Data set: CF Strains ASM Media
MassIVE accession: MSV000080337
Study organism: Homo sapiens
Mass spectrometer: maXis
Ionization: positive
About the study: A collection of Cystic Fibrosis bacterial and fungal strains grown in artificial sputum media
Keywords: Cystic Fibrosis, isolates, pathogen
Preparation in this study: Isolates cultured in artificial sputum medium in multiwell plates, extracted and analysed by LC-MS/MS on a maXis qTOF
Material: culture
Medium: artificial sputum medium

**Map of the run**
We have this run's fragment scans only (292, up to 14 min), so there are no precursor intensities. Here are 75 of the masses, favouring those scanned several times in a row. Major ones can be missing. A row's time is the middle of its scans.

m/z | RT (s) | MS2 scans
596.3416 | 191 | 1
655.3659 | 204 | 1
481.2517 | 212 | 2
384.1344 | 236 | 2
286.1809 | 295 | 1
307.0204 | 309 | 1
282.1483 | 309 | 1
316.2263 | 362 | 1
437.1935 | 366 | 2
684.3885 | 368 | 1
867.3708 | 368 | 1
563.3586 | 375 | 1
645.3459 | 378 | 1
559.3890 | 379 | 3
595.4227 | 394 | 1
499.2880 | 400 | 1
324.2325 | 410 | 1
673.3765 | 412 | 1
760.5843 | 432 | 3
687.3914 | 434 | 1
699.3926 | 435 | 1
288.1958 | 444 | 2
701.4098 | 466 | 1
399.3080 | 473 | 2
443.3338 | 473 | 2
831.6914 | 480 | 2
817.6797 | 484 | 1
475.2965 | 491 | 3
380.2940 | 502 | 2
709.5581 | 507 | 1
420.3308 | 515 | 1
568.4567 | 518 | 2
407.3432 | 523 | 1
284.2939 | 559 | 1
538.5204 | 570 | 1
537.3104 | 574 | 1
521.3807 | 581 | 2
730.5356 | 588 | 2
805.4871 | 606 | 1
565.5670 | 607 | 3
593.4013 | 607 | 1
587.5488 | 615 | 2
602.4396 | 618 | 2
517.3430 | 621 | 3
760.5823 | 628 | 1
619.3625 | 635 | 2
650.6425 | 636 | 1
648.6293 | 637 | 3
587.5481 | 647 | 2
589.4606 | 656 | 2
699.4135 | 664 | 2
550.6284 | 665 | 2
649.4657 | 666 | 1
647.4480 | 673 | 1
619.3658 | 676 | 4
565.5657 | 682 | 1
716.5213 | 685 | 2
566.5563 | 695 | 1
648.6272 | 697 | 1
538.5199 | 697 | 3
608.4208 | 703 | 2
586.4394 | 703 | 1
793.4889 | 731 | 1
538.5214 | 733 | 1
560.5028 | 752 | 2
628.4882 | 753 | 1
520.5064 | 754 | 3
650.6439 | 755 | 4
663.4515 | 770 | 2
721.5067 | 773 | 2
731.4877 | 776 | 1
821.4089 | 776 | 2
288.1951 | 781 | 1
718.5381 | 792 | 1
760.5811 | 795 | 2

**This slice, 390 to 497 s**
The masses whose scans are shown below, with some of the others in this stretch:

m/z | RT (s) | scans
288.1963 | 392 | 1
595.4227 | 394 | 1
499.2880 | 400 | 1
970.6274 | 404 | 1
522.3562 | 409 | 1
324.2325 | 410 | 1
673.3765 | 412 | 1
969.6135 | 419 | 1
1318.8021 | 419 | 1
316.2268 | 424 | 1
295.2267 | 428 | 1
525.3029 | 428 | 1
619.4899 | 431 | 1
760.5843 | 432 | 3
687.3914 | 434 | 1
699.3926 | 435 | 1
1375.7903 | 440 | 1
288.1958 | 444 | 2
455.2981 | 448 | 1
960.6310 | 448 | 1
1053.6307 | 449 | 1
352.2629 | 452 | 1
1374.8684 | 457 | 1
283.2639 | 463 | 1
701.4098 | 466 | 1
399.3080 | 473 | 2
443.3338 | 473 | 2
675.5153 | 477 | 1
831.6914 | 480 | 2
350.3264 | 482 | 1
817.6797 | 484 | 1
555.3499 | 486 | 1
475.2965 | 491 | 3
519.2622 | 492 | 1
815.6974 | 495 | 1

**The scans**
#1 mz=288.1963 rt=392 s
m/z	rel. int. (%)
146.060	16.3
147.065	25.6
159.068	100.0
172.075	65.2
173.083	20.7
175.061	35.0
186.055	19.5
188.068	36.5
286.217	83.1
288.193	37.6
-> Ion formula C18H26NO2+; adduct and structure open. This scan alone may not settle the call.

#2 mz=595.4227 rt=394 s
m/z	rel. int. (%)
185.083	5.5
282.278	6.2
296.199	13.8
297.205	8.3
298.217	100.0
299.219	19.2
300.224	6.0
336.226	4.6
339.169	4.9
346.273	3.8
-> Tentative composition C40H55N2O2+. Confidence 0.81. Class: Quinolines and derivatives.
Fragment ions:
m/z 282.278 C18H36NO+
m/z 296.199 C20H26NO+
m/z 298.217 C20H28NO+

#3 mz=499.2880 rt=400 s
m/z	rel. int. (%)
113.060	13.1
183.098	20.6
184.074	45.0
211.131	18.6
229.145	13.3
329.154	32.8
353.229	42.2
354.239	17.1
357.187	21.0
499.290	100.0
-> Precursor loses C6H10O4 to 353.229.

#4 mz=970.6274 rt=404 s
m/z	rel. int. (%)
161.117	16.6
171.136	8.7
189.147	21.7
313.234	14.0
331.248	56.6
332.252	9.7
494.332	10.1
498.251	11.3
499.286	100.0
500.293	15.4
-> Likely formula C24H44O9 ([2M+NH4]+, ion C48H92NO18+). Another ion of the same compound would help confirm this. Confidence 0.77.
Fragment ions:
m/z 161.117 C8H17O3+
m/z 331.248 C18H35O5+
m/z 494.332 C24H48NO9+
m/z 500.293 C36H38NO+

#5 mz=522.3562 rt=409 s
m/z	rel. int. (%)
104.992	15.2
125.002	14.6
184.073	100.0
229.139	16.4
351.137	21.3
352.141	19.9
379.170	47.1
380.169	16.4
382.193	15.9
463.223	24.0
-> Tentative composition C26H53NO7P+. Much of the strong signal is not assigned to this ion.

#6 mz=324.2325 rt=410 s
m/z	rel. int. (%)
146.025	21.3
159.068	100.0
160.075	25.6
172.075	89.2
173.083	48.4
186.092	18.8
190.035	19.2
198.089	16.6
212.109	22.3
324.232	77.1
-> Tentative composition C22H30NO+. Confidence 0.87. Class: Quinolines and derivatives.
Fragment ions:
m/z 160.075 C10H10NO+
m/z 172.075 C11H10NO+
m/z 186.092 C12H12NO+
m/z 324.232 C22H30NO+ precursor

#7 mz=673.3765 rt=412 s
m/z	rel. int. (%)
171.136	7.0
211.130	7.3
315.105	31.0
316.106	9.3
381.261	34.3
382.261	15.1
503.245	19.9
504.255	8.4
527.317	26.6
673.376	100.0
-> Likely formula C32H58O13 ([M+Na]+, ion C32H58NaO13+). Confidence 0.74.
Chance of each structure for C32H58O13 [M+Na]+:
Rha-Rha-C10-C10, CCCCCCCC(CC(=O)O)OC(=O)CC(CCCCCCC)OC1OC(C)C(O)C(O)C1OC1OC(C)C(O)C(O)C1O (0.38)
CCCCCCCC(CC(=O)O)OC(=O)CC(CCCCCCC)OC1OC(C)C(O)C(OC2OC(C)C(O)C(O)C2O)C1O (0.11)
CCCCCC(C)C(CC(=O)O)OC(=O)CC(OC1OC(C)C(O)C(O)C1OC1OC(C)C(O)C(O)C1O)C(C)CCCCC (0.07)
CC1OC(OC2C(OCCCCCCCCCC(=O)OCCCCCCCCCC(=O)O)OC(C)C(O)C2O)C(O)C(O)C1O (0.06)
not listed (0.38)
Fragment ions:
m/z 211.130 C10H20NaO3+
m/z 527.317 C26H48NaO9+
m/z 673.376 C32H58NaO13+ precursor

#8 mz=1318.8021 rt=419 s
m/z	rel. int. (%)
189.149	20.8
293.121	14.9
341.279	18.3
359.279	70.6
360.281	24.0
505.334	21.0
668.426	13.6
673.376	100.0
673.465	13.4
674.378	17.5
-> Tentative composition C64H120NO26+. Another ion of the same compound would help confirm this. Much of the strong signal is not assigned to this ion.

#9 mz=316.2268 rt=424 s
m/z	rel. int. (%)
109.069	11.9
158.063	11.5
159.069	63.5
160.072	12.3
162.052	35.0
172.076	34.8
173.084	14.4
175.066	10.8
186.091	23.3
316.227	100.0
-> Likely formula C20H29NO2 ([M+H]+, ion C20H30NO2+).

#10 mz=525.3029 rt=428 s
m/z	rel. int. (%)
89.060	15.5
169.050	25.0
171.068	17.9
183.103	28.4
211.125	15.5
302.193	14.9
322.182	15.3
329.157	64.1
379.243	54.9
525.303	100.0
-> Precursor loses C6H10O4 to 379.243. Fragments with one fitting formula: 89.060 C4H9O2+. Commonly read as 89.060 (polyethylene glycol unit), though other structures fit.

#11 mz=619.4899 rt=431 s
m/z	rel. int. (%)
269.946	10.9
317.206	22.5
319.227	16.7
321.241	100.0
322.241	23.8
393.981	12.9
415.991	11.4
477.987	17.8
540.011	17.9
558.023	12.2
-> Ion formula C36H68NaO6+; adduct and structure open. This scan alone may not settle the call.

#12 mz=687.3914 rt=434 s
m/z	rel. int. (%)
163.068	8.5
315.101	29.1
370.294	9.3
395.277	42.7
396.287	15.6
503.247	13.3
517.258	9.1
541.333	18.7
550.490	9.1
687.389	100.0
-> Tentative composition C33H60NaO13+. This scan alone may not settle the call. Confidence 0.89.
Fragment ions:
m/z 517.258 C23H42NaO11+
m/z 541.333 C27H50NaO9+
m/z 687.389 C33H60NaO13+ precursor

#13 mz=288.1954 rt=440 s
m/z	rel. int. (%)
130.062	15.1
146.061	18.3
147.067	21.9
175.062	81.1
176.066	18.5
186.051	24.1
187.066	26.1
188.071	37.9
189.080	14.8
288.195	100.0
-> Ion formula C18H26NO2+; adduct and structure open. Confidence 0.97. Class: Quinolines and derivatives.
Fragment ions:
m/z 146.061 C9H8NO+
m/z 188.071 C11H10NO2+
m/z 288.195 C18H26NO2+ precursor

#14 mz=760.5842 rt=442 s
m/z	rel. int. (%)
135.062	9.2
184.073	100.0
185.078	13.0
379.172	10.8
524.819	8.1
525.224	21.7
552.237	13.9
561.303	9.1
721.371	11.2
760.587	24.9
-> PC 34:1, C42H82NO8P, [M+H]+; phosphatidylcholine by its class-specific fragments.
Fragment ions:
m/z 184.073 C5H15NO4P+
m/z 760.587 C42H83NO8P+ precursor

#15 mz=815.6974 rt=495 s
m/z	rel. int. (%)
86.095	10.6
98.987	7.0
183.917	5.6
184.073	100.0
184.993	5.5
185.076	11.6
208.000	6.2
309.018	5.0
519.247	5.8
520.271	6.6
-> Fragments are those of a sphingomyelin. Mass fits SM 42:1;O2, C47H95N2O6P, as [M+H]+.
Fragment ions:
m/z 184.073 C5H15NO4P+
m/z 208.000 C5H7NO6P+

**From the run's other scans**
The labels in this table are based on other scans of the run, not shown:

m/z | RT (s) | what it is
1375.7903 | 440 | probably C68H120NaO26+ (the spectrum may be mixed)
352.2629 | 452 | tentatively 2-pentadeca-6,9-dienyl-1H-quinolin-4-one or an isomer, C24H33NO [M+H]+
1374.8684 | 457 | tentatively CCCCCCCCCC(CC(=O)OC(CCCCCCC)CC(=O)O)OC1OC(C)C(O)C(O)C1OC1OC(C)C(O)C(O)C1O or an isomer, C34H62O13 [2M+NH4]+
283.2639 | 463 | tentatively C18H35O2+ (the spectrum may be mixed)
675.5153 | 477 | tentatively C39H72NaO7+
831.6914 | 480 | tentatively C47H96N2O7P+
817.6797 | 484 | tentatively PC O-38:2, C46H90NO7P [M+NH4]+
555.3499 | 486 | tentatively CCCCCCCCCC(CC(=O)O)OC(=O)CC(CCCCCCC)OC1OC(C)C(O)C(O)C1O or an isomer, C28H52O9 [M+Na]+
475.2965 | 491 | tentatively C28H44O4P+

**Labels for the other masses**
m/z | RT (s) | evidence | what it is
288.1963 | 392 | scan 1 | probably C18H26NO2+
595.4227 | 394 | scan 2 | tentatively C40H55N2O2+
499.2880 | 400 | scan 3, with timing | probably [M+Na]+ of the molecule that gives 970.6274 (C24H44O9)
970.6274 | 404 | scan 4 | probably C24H44O9 [2M+NH4]+
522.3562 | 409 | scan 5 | tentatively C26H53NO7P+ (the spectrum may be mixed)
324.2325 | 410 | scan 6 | tentatively C22H30NO+
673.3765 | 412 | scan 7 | probably C32H58O13 [M+Na]+
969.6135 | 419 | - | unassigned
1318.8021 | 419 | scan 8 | tentatively C64H120NO26+ (the spectrum may be mixed)
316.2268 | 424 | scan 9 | probably C20H29NO2 [M+H]+
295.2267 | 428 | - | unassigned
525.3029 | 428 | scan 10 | unassigned
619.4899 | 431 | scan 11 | probably C36H68NaO6+
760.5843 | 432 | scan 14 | PC 34:1, C42H82NO8P [M+H]+
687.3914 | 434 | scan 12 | tentatively C33H60NaO13+
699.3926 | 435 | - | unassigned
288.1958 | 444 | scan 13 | C18H26NO2+
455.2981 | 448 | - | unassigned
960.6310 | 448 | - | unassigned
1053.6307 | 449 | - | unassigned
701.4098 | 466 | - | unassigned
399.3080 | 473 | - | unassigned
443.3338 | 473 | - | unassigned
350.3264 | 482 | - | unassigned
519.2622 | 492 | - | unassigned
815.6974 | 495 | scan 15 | SM 42:1;O2, C47H95N2O6P [M+H]+

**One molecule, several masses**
- At 404 s, 2 masses probably come from one molecule, C24H44O9: 970.6274 [2M+NH4]+ and 499.2880 [M+Na]+.